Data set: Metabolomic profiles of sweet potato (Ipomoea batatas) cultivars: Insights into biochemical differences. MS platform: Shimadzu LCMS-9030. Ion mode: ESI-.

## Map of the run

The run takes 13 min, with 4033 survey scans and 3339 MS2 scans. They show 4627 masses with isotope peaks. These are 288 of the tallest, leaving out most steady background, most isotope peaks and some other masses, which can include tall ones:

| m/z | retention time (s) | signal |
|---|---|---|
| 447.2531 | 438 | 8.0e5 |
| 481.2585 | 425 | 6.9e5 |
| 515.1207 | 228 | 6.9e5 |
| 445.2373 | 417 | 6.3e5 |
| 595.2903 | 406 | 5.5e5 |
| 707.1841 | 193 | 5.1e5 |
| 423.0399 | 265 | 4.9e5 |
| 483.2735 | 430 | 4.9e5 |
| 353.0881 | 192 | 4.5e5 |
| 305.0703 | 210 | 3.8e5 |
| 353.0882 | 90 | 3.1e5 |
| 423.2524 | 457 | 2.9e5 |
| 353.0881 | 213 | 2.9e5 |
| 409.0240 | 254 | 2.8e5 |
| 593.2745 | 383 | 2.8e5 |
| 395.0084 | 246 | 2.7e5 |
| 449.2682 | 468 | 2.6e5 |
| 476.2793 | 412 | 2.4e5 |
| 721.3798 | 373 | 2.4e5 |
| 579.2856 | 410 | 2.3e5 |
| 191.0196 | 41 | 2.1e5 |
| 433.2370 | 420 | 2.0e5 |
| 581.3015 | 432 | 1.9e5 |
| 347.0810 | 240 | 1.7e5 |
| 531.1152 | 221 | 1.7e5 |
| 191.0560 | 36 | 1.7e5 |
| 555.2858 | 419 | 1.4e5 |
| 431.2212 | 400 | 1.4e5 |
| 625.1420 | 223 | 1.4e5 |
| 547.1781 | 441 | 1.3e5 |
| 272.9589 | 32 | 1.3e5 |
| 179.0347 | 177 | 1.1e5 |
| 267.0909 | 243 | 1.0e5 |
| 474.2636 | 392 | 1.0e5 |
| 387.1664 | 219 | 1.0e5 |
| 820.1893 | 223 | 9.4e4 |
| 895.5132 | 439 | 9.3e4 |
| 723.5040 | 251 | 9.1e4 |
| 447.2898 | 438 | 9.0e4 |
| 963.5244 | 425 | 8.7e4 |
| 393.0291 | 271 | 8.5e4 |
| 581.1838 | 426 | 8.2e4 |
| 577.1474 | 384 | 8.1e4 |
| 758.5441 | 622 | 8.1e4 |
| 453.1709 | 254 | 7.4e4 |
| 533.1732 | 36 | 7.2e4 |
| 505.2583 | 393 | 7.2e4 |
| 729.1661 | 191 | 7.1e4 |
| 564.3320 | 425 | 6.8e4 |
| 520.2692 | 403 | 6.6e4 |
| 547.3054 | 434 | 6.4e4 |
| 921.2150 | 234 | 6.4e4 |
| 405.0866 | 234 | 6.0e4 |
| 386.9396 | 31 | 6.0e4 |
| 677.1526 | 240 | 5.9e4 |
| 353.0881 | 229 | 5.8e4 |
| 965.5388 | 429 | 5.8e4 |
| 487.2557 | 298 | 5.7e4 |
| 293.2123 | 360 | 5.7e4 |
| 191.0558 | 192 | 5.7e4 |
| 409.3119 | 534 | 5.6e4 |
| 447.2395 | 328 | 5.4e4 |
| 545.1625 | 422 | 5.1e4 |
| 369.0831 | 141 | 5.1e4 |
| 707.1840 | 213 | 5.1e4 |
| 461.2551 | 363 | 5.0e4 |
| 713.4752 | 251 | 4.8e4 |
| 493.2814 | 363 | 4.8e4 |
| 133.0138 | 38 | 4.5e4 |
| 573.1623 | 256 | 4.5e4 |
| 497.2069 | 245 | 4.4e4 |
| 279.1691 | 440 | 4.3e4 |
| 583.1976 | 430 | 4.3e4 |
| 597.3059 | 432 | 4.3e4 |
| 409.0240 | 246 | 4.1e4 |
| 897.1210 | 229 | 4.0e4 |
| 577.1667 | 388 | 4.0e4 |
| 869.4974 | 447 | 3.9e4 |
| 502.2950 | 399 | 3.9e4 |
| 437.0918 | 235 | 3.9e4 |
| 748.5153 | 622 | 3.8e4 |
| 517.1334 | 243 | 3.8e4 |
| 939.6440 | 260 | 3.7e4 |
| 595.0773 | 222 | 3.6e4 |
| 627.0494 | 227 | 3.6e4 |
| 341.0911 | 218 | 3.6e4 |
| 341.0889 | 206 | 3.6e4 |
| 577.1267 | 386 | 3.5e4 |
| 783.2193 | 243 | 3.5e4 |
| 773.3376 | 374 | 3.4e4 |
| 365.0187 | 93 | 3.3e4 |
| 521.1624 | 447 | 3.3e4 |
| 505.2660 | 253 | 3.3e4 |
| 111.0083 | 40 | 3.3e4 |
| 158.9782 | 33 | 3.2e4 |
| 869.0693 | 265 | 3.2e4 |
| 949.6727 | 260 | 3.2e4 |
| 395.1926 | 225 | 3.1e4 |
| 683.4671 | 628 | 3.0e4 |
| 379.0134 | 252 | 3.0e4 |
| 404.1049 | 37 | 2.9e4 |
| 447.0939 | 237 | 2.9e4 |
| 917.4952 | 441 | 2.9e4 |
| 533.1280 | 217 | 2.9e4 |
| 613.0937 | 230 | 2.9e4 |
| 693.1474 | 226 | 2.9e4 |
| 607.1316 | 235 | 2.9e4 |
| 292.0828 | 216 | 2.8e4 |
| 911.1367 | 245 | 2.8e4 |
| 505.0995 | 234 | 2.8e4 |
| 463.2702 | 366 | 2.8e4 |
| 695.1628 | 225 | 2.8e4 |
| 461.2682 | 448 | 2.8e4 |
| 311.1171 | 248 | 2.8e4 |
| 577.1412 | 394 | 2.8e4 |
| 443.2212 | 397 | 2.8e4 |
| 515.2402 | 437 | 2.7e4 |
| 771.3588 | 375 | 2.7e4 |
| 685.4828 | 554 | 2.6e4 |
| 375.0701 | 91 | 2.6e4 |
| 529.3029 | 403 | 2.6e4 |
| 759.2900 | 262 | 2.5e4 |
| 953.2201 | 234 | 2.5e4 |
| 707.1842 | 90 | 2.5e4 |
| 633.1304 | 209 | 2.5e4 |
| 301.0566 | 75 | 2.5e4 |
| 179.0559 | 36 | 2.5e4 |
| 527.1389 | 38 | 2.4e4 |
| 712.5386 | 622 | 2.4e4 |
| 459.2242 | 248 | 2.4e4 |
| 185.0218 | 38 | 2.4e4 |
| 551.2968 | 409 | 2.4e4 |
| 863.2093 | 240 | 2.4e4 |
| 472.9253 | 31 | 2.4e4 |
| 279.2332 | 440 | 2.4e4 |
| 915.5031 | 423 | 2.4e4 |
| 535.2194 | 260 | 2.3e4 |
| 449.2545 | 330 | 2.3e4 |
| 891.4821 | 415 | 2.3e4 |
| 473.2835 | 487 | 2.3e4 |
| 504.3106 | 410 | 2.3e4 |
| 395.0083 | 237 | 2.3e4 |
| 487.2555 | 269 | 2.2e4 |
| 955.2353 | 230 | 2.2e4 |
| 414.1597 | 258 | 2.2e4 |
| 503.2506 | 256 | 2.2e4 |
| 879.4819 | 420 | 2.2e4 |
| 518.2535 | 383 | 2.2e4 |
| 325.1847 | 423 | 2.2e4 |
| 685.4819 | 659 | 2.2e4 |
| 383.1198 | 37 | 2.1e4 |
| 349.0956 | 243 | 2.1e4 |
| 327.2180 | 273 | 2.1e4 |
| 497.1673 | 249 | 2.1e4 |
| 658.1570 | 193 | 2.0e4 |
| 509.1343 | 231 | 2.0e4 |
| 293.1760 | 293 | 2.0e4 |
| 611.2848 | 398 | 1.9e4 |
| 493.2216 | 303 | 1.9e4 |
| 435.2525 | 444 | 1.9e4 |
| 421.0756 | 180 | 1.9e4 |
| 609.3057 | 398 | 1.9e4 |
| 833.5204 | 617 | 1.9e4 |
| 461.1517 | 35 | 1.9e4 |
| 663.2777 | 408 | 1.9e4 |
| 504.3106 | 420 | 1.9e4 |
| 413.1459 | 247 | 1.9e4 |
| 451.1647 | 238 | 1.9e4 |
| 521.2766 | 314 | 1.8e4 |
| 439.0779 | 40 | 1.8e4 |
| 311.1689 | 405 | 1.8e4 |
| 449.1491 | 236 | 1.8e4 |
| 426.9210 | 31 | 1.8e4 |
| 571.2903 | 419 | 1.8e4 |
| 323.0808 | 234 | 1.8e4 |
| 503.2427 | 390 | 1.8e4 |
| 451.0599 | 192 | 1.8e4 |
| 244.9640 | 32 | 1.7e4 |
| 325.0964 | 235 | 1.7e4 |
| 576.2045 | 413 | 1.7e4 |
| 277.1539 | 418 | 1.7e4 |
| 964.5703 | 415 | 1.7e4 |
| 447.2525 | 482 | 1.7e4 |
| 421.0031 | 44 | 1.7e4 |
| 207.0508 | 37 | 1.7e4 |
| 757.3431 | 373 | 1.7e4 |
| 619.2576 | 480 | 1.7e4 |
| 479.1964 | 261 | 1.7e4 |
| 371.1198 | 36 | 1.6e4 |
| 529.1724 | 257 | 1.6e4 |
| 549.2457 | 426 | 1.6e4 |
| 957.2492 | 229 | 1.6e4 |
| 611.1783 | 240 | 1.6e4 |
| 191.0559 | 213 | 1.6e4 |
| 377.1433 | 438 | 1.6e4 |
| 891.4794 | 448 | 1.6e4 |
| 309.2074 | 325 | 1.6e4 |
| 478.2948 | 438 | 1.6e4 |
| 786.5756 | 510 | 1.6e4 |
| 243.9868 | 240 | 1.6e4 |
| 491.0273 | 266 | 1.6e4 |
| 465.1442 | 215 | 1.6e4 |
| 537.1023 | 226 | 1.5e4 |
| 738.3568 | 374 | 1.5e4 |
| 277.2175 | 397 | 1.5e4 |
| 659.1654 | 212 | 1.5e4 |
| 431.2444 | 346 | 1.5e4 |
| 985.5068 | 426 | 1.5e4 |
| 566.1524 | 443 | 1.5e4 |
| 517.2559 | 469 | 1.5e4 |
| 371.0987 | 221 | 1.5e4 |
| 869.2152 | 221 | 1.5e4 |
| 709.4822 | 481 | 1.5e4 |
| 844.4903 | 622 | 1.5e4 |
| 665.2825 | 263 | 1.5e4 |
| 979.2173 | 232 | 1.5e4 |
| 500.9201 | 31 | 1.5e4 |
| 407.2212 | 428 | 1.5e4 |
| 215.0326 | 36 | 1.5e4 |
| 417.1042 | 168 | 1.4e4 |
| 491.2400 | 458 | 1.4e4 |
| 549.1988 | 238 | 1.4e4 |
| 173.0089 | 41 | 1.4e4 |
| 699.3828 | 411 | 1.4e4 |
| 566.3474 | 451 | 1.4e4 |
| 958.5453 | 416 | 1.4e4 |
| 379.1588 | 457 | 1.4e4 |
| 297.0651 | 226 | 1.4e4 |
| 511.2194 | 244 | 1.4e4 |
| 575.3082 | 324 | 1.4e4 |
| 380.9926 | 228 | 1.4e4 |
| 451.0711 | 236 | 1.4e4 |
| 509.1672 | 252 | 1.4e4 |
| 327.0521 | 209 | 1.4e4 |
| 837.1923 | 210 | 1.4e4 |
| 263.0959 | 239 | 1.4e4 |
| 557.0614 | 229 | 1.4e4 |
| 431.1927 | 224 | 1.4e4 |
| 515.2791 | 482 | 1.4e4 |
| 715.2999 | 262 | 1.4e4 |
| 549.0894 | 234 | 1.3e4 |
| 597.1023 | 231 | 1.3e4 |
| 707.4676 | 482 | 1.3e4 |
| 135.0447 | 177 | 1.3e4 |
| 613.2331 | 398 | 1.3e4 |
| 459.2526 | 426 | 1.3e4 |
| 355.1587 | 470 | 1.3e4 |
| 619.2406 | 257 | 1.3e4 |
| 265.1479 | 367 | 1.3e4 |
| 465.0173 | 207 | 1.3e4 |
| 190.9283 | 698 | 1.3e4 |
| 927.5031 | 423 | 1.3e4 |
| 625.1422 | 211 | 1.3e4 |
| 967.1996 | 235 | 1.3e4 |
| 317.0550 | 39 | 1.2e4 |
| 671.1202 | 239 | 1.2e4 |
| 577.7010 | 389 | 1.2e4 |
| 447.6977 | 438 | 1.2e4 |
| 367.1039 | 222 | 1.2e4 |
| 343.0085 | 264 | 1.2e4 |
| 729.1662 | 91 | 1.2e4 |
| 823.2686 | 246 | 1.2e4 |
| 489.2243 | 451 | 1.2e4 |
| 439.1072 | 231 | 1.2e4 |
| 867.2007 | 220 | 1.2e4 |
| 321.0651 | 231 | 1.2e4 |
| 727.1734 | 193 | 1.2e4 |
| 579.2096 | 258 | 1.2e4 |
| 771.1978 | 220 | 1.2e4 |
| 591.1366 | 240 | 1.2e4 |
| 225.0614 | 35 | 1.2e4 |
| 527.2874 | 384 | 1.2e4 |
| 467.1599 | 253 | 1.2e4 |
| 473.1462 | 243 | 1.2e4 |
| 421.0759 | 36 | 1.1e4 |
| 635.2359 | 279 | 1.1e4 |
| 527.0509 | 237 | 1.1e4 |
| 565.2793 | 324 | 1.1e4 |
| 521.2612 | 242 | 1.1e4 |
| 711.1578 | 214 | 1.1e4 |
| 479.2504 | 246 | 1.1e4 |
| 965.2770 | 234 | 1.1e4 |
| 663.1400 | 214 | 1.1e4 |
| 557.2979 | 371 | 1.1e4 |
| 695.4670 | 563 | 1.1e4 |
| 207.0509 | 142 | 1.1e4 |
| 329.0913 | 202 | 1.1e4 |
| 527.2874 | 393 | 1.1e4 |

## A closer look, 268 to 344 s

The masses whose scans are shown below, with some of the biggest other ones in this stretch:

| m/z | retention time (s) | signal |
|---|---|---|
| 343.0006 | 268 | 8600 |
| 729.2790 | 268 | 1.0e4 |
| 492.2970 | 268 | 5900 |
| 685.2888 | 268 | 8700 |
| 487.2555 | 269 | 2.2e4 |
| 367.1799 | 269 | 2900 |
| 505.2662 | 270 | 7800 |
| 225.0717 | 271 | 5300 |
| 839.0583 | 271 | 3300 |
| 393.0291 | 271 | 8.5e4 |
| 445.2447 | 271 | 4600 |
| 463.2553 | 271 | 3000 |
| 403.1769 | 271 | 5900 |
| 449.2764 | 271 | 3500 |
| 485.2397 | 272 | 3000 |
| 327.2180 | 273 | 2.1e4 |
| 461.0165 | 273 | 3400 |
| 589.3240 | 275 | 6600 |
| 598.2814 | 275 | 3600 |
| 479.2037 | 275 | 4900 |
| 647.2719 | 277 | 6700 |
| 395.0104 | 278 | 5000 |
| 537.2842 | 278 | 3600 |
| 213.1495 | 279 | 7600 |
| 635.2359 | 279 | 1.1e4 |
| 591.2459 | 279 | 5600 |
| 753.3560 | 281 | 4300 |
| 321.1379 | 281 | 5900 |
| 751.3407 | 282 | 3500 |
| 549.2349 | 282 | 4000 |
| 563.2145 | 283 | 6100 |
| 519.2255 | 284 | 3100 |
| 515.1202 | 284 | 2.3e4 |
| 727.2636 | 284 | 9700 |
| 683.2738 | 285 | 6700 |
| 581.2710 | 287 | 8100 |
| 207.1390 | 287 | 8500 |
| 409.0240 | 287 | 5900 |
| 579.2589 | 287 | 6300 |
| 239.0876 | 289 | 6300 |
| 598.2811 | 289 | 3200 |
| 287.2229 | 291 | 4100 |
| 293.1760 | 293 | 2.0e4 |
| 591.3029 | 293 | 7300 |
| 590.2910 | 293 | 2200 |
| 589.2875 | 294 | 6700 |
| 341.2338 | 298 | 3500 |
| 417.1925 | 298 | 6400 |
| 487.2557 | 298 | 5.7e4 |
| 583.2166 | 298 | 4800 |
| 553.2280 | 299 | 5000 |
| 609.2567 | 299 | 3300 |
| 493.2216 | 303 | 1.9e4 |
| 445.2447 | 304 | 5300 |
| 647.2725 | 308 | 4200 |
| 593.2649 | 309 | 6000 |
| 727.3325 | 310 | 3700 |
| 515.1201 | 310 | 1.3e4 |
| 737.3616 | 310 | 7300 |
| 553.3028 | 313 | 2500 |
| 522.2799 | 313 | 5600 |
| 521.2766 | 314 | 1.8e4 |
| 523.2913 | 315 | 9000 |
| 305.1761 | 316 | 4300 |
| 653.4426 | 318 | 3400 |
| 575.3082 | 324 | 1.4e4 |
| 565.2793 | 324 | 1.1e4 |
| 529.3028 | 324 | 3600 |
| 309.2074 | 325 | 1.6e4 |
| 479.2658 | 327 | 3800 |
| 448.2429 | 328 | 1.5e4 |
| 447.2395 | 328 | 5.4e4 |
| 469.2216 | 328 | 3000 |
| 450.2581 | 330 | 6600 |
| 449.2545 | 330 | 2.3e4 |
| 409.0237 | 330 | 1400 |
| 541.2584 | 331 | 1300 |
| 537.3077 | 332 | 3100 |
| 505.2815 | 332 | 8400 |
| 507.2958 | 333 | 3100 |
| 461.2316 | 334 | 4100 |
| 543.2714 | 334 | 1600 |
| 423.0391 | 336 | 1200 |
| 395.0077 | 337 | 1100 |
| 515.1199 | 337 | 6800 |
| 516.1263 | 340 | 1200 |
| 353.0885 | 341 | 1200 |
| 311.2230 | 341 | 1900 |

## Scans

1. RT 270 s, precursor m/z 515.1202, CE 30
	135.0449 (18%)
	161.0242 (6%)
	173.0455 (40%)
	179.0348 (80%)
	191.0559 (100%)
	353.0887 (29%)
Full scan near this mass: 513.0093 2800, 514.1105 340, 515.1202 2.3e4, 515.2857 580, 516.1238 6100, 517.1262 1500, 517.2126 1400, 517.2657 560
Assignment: [M-H]- of C25H24O12, probably 3,4-di-O-caffeoylquinic acid, O=C(C=Cc1ccc(O)c(O)c1)OC1CC(O)(C(=O)O)CC(O)C1OC(=O)C=Cc1ccc(O)c(O)c1. Class: Organooxygen compounds.
Peak formulas, by exact mass: m/z 353.0887 C16H17O9- | m/z 191.0559 C7H11O6- quinate | m/z 179.0348 C9H7O4- caffeate | m/z 173.0455 C7H9O5- | m/z 161.0242 C9H5O3- (piece *C(=O)C=Cc1ccc(O)c(O)c1) | m/z 135.0449 C8H7O2- (piece *C=Cc1ccc(O)c(O)c1)
Chance of each structure for C25H24O12 [M-H]-: 3,4-di-O-caffeoylquinic acid, O=C(C=Cc1ccc(O)c(O)c1)OC1CC(O)(C(=O)O)CC(O)C1OC(=O)C=Cc1ccc(O)c(O)c1 (0.70) | Isochlorogenic acid A, O=C(C=Cc1ccc(O)c(O)c1)OC1CC(O)(C(=O)O)CC(OC(=O)C=Cc2ccc(O)c(O)c2)C1O (0.05) | something else (0.25)

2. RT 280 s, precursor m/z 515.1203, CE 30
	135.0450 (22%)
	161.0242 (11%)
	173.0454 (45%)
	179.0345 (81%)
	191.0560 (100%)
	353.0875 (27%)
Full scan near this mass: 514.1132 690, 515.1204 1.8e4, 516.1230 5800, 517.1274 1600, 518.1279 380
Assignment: [M-H]- of C25H24O12, probably 3,4-di-O-caffeoylquinic acid, O=C(C=Cc1ccc(O)c(O)c1)OC1CC(O)(C(=O)O)CC(O)C1OC(=O)C=Cc1ccc(O)c(O)c1. Class: Organooxygen compounds.
Peak formulas, by exact mass: m/z 353.0875 C16H17O9- | m/z 191.0560 C7H11O6- quinate | m/z 179.0345 C9H7O4- caffeate | m/z 173.0454 C7H9O5- | m/z 161.0242 C9H5O3- (piece *C(=O)C=Cc1ccc(O)c(O)c1) | m/z 135.0450 C8H7O2- (piece *C=Cc1ccc(O)c(O)c1)
Chance of each structure for C25H24O12 [M-H]-: 3,4-di-O-caffeoylquinic acid, O=C(C=Cc1ccc(O)c(O)c1)OC1CC(O)(C(=O)O)CC(O)C1OC(=O)C=Cc1ccc(O)c(O)c1 (0.70) | Isochlorogenic acid A, O=C(C=Cc1ccc(O)c(O)c1)OC1CC(O)(C(=O)O)CC(OC(=O)C=Cc2ccc(O)c(O)c2)C1O (0.05) | something else (0.25)

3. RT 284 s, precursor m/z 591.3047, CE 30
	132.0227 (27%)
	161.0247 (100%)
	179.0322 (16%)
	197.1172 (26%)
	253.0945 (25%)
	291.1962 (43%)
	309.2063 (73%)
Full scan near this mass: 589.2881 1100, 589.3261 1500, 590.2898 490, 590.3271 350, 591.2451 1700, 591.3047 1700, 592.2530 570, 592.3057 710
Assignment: Tentative composition C28H47O13-. The spectrum may be mixed.
Peak formulas, by exact mass: m/z 309.2063 C18H29O4- | m/z 291.1962 C18H27O3- | m/z 161.0247 C9H5O3-

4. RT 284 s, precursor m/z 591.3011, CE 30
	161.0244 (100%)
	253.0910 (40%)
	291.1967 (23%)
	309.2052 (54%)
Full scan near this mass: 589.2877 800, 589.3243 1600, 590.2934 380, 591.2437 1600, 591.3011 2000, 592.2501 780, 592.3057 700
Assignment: Tentative composition C28H47O13-. This scan alone may not settle the call.
Peak formulas, by exact mass: m/z 291.1967 C18H27O3- | m/z 161.0244 C9H5O3-

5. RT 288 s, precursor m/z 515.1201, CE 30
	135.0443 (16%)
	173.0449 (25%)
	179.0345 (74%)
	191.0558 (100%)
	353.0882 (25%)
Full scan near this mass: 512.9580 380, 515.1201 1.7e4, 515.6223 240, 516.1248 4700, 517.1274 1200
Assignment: [M-H]- of C25H24O12, probably 3,4-di-O-caffeoylquinic acid, O=C(C=Cc1ccc(O)c(O)c1)OC1CC(O)(C(=O)O)CC(O)C1OC(=O)C=Cc1ccc(O)c(O)c1. Class: Organooxygen compounds.
Peak formulas, by exact mass: m/z 353.0882 C16H17O9- | m/z 191.0558 C7H11O6- quinate | m/z 179.0345 C9H7O4- caffeate | m/z 173.0449 C7H9O5- | m/z 135.0443 C8H7O2- (piece *C=Cc1ccc(O)c(O)c1)
Chance of each structure for C25H24O12 [M-H]-: 3,4-di-O-caffeoylquinic acid, O=C(C=Cc1ccc(O)c(O)c1)OC1CC(O)(C(=O)O)CC(O)C1OC(=O)C=Cc1ccc(O)c(O)c1 (0.70) | Isochlorogenic acid A, O=C(C=Cc1ccc(O)c(O)c1)OC1CC(O)(C(=O)O)CC(OC(=O)C=Cc2ccc(O)c(O)c2)C1O (0.05) | something else (0.25)

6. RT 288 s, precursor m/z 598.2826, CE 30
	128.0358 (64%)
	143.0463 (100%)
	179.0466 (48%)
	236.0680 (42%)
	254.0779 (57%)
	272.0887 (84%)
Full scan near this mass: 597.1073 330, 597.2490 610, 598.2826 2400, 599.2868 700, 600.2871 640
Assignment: Tentative composition C28H44N3O9S-. Class: Carboxylic acids and derivatives.
Peak formulas, by exact mass: m/z 272.0887 C10H14N3O6- | m/z 254.0779 C10H12N3O5- | m/z 236.0680 C10H10N3O4- | m/z 179.0466 C8H7N2O3- | m/z 143.0463 C5H7N2O3- | m/z 128.0358 C5H6NO3-

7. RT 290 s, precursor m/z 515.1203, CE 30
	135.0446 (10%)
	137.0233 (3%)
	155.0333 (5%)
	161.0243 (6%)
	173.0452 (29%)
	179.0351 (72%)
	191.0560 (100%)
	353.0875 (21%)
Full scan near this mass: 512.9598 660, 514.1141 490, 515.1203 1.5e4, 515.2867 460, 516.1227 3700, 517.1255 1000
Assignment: [M-H]- of C25H24O12, probably 3,4-di-O-caffeoylquinic acid, O=C(C=Cc1ccc(O)c(O)c1)OC1CC(O)(C(=O)O)CC(O)C1OC(=O)C=Cc1ccc(O)c(O)c1. Class: Organooxygen compounds.
Peak formulas, by exact mass: m/z 353.0875 C16H17O9- | m/z 191.0560 C7H11O6- quinate | m/z 179.0351 C9H7O4- caffeate | m/z 173.0452 C7H9O5- | m/z 161.0243 C9H5O3- (piece *C(=O)C=Cc1ccc(O)c(O)c1) | m/z 135.0446 C8H7O2- (piece *C=Cc1ccc(O)c(O)c1)
Chance of each structure for C25H24O12 [M-H]-: 3,4-di-O-caffeoylquinic acid, O=C(C=Cc1ccc(O)c(O)c1)OC1CC(O)(C(=O)O)CC(O)C1OC(=O)C=Cc1ccc(O)c(O)c1 (0.70) | Isochlorogenic acid A, O=C(C=Cc1ccc(O)c(O)c1)OC1CC(O)(C(=O)O)CC(OC(=O)C=Cc2ccc(O)c(O)c2)C1O (0.05) | something else (0.25)

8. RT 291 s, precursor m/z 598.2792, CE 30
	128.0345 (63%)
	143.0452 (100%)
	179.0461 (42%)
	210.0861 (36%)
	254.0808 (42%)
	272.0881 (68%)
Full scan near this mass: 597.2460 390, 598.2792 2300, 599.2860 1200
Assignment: Tentative composition C28H44N3O9S-. Class: Carboxylic acids and derivatives.
Peak formulas, by exact mass: m/z 272.0881 C10H14N3O6- | m/z 254.0808 C7H16N3O5S- | m/z 179.0461 C8H7N2O3- | m/z 128.0345 C5H6NO3-

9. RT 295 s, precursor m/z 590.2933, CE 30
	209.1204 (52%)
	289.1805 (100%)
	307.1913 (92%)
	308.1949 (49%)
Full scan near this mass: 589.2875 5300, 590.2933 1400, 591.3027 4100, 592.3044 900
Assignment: Tentative composition C28H45O13-. The selected precursor is its M+1 isotope peak.

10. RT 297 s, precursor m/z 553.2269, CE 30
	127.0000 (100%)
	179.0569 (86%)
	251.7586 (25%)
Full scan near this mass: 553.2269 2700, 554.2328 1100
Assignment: Tentative composition C28H35F2O9-.
Peak formulas, by exact mass: m/z 179.0569 C6H11O6-

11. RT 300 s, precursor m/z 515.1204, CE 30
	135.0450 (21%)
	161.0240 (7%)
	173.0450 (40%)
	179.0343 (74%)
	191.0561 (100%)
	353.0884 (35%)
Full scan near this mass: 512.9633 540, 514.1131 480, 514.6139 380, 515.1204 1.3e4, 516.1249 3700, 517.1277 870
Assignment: [M-H]- of C25H24O12, probably 3,4-di-O-caffeoylquinic acid, O=C(C=Cc1ccc(O)c(O)c1)OC1CC(O)(C(=O)O)CC(O)C1OC(=O)C=Cc1ccc(O)c(O)c1. Class: Organooxygen compounds.
Peak formulas, by exact mass: m/z 353.0884 C16H17O9- | m/z 191.0561 C7H11O6- quinate | m/z 179.0343 C9H7O4- caffeate | m/z 173.0450 C7H9O5- | m/z 161.0240 C9H5O3- (piece *C(=O)C=Cc1ccc(O)c(O)c1) | m/z 135.0450 C8H7O2- (piece *C=Cc1ccc(O)c(O)c1)
Chance of each structure for C25H24O12 [M-H]-: 3,4-di-O-caffeoylquinic acid, O=C(C=Cc1ccc(O)c(O)c1)OC1CC(O)(C(=O)O)CC(O)C1OC(=O)C=Cc1ccc(O)c(O)c1 (0.70) | Isochlorogenic acid A, O=C(C=Cc1ccc(O)c(O)c1)OC1CC(O)(C(=O)O)CC(OC(=O)C=Cc2ccc(O)c(O)c2)C1O (0.05) | something else (0.25)

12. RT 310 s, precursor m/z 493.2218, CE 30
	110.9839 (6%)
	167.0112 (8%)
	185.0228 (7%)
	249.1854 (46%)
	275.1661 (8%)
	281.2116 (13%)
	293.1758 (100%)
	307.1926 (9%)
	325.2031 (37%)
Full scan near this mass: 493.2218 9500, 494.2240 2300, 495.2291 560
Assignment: Candidate ion formulas, none certain: C22H38O10P- 0.58. Top candidate: [M-H]- of C22H39O10P. Assuming C22H38O10P-: peaks explained: 325.2031 C18H29O5-, 307.1926 C18H27O4-, 293.1758 C17H25O4-, 281.2116 C17H29O3-, 275.1661 C17H23O3-, 249.1854 C16H25O2-, 185.0228 C4H10O6P-, 167.0112 C4H8O5P-. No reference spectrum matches.

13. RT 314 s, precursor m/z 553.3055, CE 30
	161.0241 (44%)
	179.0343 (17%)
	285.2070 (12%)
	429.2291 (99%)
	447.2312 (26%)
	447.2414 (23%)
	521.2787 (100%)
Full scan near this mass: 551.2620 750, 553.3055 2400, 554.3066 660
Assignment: Precursor loses CH4O to 521.2787. Candidate ion formulas, none certain: C28H46N2O7P- 0.30. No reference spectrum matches.

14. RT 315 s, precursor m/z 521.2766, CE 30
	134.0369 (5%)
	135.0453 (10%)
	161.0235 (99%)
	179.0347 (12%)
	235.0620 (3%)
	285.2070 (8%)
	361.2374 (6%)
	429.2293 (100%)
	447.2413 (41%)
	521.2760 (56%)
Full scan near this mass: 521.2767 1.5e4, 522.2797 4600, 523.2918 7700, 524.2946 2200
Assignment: Composition C28H41O9-; not identified further.
Peak formulas, by exact mass: m/z 521.2760 precursor | m/z 429.2293 C25H33O6- (C3H8O3 lost) | m/z 361.2374 C22H33O4- | m/z 285.2070 C16H29O4- | m/z 179.0347 C9H7O4- | m/z 161.0235 C9H5O3- | m/z 135.0453 C8H7O2-

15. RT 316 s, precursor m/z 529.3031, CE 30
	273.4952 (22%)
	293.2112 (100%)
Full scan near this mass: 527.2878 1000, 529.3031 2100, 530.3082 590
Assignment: Tentatively the lipid MGMG 18:3;O (C27H46O10, [M-H]-). This ion alone may not settle the call.
Peak formulas, by exact mass: m/z 293.2112 C18H29O3-

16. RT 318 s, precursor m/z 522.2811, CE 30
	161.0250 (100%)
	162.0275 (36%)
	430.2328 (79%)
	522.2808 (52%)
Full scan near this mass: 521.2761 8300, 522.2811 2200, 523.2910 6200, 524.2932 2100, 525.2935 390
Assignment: Tentative composition C28H41O9-. The selected precursor is its M+1 isotope peak.

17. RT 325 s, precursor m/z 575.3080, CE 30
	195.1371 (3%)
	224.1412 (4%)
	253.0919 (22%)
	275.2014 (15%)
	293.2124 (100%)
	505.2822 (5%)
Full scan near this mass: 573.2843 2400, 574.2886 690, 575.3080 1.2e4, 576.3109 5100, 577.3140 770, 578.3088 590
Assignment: Comes out with scan 15, and together they fit one molecule, C27H46O10, as [M-H]- there and [M+HCOO]- here. The ion is then C28H47O12-.
Peak formulas, by exact mass: m/z 293.2124 C18H29O3- | m/z 275.2014 C18H27O2- | m/z 253.0919 C9H17O8-

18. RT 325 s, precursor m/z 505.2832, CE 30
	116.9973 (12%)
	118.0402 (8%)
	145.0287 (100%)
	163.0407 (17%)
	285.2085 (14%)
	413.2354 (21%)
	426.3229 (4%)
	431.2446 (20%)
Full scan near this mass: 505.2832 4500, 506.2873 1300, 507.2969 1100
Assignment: Composition C28H41O8-; not identified further.
Peak formulas, by exact mass: m/z 431.2446 C25H35O6- (C3H6O2 lost) | m/z 163.0407 C9H7O3- | m/z 145.0287 C9H5O2-

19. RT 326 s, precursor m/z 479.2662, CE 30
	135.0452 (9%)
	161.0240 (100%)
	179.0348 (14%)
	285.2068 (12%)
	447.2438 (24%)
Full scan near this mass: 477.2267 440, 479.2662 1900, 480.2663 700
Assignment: Candidate ion formulas, none certain: C26H39O8- 0.82. Top candidate: [M-H]- of C26H40O8. Assuming C26H39O8-: peaks explained: 285.2068 C16H29O4-, 179.0348 C9H7O4-, 161.0240 C9H5O3-, 135.0452 C8H7O2-. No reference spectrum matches.

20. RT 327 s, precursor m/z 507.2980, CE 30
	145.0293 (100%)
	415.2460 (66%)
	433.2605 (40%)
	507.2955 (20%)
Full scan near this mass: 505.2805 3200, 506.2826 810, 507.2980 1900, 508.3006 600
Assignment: Composition C28H43O8-; not identified further.
Peak formulas, by exact mass: m/z 507.2955 precursor | m/z 433.2605 C25H37O6- (C3H6O2 lost) | m/z 145.0293 C9H5O2-

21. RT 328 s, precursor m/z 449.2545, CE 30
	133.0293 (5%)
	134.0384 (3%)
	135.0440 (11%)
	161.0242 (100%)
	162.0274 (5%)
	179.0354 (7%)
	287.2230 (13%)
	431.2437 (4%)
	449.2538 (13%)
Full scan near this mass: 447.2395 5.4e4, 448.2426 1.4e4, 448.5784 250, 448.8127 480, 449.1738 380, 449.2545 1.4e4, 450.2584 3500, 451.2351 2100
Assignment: Likely formula C25H38O7 ([M-H]-, ion C25H37O7-). Class: Cinnamic acids and derivatives.
Peak formulas, by exact mass: m/z 449.2538 precursor | m/z 431.2437 C25H35O6- (H2O lost) | m/z 287.2230 C16H31O4- | m/z 179.0354 C9H7O4- | m/z 161.0242 C9H5O3- | m/z 133.0293 C8H5O2-

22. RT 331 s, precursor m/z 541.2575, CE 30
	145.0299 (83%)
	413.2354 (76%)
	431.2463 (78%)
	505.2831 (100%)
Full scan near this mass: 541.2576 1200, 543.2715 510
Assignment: Tentative composition C28H42ClO8-. This ion alone may not settle the call.

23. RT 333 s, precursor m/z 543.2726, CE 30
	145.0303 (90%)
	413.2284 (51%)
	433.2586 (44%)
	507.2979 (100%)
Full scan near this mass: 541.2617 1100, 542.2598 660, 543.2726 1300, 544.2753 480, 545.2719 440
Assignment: Tentative composition C28H44ClO8-. This ion alone may not settle the call.
Peak formulas, by exact mass: m/z 507.2979 C28H43O8- (HCl lost) | m/z 433.2586 C25H37O6- | m/z 145.0303 C9H5O2-

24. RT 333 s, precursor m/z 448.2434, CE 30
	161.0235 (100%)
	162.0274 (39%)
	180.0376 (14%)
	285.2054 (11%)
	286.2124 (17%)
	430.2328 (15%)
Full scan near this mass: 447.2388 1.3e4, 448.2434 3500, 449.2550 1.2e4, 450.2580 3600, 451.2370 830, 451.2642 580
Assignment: Likely formula C25H36O7 ([M-H]-, ion C25H35O7-). The selected precursor is its M+1 isotope peak.

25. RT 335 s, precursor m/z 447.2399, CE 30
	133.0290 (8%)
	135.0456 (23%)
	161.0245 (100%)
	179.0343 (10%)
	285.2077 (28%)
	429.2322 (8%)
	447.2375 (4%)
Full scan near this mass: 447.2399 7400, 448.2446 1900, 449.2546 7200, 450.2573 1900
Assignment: Composition C25H35O7-; not identified further.
Peak formulas, by exact mass: m/z 447.2375 precursor | m/z 285.2077 C16H29O4- | m/z 179.0343 C9H7O4- | m/z 161.0245 C9H5O3- | m/z 135.0456 C8H7O2- | m/z 133.0290 C8H5O2-

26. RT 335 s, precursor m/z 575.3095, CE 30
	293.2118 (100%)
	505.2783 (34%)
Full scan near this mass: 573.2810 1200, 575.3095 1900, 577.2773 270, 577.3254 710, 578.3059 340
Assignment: This mass peaks at the same time as that of scan 15, and together they fit one molecule, C27H46O10, as [M-H]- there and [M+HCOO]- here. Tentatively the lipid MGMG 18:3;O (C27H46O10, [M+HCOO]-). This scan alone may not settle the call.
Peak formulas, by exact mass: m/z 293.2118 C18H29O3-

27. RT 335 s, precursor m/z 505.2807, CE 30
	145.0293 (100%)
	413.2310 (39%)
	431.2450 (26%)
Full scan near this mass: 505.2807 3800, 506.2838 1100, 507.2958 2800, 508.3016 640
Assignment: Tentative composition C28H41O8-. This scan alone may not settle the call.
Peak formulas, by exact mass: m/z 431.2450 C25H35O6- (C3H6O2 lost) | m/z 145.0293 C9H5O2-

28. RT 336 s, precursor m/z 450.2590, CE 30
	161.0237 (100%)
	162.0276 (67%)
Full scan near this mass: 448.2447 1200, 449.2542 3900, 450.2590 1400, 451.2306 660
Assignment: Tentative composition C25H37O7-. The selected precursor is its M+1 isotope peak.

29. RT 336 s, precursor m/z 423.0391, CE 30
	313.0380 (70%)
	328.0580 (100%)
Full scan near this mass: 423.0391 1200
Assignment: Likely formula C18H16O10S ([M-H]-, ion C18H15O10S-). Class: Flavonoids.
Peak formulas, by exact mass: m/z 328.0580 C17H12O7-•
Chance of each structure for C18H16O10S [M-H]-: Mikanin 3-O-sulfate, COc1ccc(-c2oc3cc(OC)c(OC)c(O)c3c(=O)c2OS(=O)(=O)O)cc1 (0.06) | Quercetin 7,3',4'-trimethyl ether 3-sulfate, COc1cc(O)c2c(=O)c(OS(=O)(=O)O)c(-c3ccc(OC)c(OC)c3)oc2c1 (0.04) | COc1ccc(-c2oc3cc(OS(=O)(=O)O)c(OC)c(O)c3c(=O)c2OC)cc1 (in silico) (0.04) | something else (0.86)

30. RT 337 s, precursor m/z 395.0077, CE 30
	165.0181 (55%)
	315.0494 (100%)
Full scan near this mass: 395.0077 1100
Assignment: Likely formula C16H12O10S ([M-H]-, ion C16H11O10S-).

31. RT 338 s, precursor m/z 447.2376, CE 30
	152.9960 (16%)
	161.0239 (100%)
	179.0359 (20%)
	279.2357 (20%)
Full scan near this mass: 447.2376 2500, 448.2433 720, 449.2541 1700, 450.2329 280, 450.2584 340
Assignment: Likely formula C25H36O7 ([M-H]-, ion C25H35O7-). This scan alone may not settle the call.
Peak formulas, by exact mass: m/z 179.0359 C9H7O4- | m/z 161.0239 C9H5O3-

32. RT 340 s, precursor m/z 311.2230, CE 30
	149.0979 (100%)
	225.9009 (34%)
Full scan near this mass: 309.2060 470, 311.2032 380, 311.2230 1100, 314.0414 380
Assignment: Composition C18H31O4-; not identified further. This scan alone may not settle the call.
Peak formulas, by exact mass: m/z 149.0979 C10H13O-

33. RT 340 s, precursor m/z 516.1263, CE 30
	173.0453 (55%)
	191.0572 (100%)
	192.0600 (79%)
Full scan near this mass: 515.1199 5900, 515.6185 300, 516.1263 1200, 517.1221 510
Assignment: Tentative composition C25H23O12-. The selected precursor is its M+1 isotope peak.

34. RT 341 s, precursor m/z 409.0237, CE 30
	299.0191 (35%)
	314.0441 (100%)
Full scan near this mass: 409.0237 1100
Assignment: Likely formula C17H14O10S ([M-H]-, ion C17H13O10S-). Class: Flavonoids.
Peak formulas, by exact mass: m/z 314.0441 C16H10O7-•

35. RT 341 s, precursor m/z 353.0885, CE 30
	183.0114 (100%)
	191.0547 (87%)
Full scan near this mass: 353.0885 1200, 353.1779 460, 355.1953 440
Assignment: Composition C16H17O9-; not identified further. This scan alone may not settle the call. Much of the strong signal is not assigned to this ion.

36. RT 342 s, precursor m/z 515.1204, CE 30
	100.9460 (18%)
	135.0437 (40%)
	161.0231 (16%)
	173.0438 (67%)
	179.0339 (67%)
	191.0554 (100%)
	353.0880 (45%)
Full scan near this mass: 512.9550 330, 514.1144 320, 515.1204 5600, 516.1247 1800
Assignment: [M-H]- of C25H24O12; best candidate, uncertain: 3,4-di-O-caffeoylquinic acid, O=C(C=Cc1ccc(O)c(O)c1)OC1CC(O)(C(=O)O)CC(O)C1OC(=O)C=Cc1ccc(O)c(O)c1. The call may need more than this one scan.
Peak formulas, by exact mass: m/z 353.0880 C16H17O9- | m/z 191.0554 C7H11O6- | m/z 179.0339 C9H7O4-
Chance of each structure for C25H24O12 [M-H]-: 3,4-di-O-caffeoylquinic acid, O=C(C=Cc1ccc(O)c(O)c1)OC1CC(O)(C(=O)O)CC(O)C1OC(=O)C=Cc1ccc(O)c(O)c1 (0.51) | Isochlorogenic acid A, O=C(C=Cc1ccc(O)c(O)c1)OC1CC(O)(C(=O)O)CC(OC(=O)C=Cc2ccc(O)c(O)c2)C1O (0.04) | something else (0.45)

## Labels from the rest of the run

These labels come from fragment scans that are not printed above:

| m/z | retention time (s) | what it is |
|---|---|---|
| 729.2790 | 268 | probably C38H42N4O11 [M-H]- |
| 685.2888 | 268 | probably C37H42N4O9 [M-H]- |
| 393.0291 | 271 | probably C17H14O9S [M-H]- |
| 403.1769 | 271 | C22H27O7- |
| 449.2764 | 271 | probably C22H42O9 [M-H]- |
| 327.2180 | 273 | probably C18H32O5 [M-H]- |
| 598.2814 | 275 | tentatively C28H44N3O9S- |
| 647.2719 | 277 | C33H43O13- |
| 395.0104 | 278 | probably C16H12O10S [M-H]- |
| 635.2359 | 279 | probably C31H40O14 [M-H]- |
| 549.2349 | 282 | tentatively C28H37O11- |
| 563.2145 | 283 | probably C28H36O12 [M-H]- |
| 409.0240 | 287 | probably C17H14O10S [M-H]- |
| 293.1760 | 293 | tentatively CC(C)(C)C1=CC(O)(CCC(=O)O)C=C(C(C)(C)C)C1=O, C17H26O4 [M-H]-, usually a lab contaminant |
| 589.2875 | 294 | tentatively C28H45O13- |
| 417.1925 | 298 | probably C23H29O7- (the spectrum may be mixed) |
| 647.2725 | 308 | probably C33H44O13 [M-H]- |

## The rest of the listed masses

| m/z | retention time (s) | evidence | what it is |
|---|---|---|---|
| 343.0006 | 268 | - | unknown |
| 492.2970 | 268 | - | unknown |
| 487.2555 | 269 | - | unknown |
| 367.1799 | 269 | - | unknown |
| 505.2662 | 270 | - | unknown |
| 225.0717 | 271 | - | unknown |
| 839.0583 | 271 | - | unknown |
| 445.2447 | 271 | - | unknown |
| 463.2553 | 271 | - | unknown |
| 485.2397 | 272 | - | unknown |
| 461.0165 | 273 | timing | probably [M-H+HCOONa]- of the molecule that gives 393.0291 (C17H14O9S) |
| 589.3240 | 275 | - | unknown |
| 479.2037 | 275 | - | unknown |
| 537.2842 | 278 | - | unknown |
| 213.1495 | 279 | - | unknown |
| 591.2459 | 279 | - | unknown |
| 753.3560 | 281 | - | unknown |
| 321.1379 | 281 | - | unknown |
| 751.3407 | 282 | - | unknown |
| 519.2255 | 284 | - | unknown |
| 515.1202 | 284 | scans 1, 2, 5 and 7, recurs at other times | likely 3,4-di-O-caffeoylquinic acid, C25H24O12 [M-H]- (perhaps background, or a peak's tail) |
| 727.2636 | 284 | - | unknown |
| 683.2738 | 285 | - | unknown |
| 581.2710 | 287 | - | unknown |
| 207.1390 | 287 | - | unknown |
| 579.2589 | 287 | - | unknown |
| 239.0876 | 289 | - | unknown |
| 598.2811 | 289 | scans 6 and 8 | tentatively C28H44N3O9S- |
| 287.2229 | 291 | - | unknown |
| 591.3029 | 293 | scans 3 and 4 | tentatively C28H47O13- (the spectrum may be mixed) |
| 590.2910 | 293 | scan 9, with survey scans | probably an isotope peak of 589.2875 |
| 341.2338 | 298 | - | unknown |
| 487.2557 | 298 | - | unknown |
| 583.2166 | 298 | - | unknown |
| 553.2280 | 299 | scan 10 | tentatively C28H35F2O9- |
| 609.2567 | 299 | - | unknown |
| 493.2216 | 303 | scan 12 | unknown |
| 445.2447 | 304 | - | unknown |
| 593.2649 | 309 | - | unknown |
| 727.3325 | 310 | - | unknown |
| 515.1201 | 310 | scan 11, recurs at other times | likely 3,4-di-O-caffeoylquinic acid, C25H24O12 [M-H]- (perhaps background, or a peak's tail) |
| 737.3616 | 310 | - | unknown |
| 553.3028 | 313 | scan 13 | unknown |
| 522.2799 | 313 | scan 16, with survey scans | probably an isotope peak of 521.2766 |
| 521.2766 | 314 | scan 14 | C28H41O9- |
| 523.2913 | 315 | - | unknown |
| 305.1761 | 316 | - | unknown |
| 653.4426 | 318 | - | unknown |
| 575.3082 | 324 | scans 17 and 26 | tentatively MGMG 18:3;O, C27H46O10 [M+HCOO]- |
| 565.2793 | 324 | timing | probably [M+Cl]- of the molecule that gives 575.3082 (tentatively MGMG 18:3;O) |
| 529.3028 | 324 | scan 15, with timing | probably [M-H]- of the molecule that gives 575.3082 (tentatively MGMG 18:3;O) |
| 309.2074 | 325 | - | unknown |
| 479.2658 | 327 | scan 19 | unknown |
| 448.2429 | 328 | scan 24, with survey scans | probably an isotope peak of 447.2395 |
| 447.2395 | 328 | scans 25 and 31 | probably C25H36O7 [M-H]- |
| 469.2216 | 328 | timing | probably [M+Na-2H]- of the molecule that gives 447.2395 (C25H36O7) |
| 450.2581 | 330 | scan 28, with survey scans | probably an isotope peak of 449.2545 |
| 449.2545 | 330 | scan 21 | probably C25H38O7 [M-H]- |
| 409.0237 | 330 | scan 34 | probably C17H14O10S [M-H]- |
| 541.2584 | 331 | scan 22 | tentatively C28H42ClO8- |
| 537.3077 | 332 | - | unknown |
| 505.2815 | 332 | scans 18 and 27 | C28H41O8- |
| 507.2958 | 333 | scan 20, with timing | C28H43O8-, probably an in-source fragment of the molecule that gives 543.2714 (tentatively C28H44ClO8-) |
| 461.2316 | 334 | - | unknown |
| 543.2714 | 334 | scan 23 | tentatively C28H44ClO8- |
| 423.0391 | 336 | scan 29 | probably C18H16O10S [M-H]- |
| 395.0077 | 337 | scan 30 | probably C16H12O10S [M-H]- |
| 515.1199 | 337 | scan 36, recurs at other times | tentatively 3,4-di-O-caffeoylquinic acid, C25H24O12 [M-H]- (perhaps background, or a peak's tail) |
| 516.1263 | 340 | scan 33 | perhaps an isotope peak of C25H23O12- |
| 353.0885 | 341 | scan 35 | probably C16H17O9- (the spectrum may be mixed) |
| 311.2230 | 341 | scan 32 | probably C18H31O4- |

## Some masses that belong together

- At 271 s, 2 masses probably come from one molecule, C17H14O9S: 393.0291 [M-H]- and 461.0165 [M-H+HCOONa]-.
- At 324 s, 3 masses probably come from one molecule, tentatively MGMG 18:3;O (C27H46O10): 575.3082 [M+HCOO]-, 529.3028 [M-H]- and 565.2793 [M+Cl]-.
- At 328 s, 2 masses probably come from one molecule, C25H36O7: 447.2395 [M-H]- and 469.2216 [M+Na-2H]-.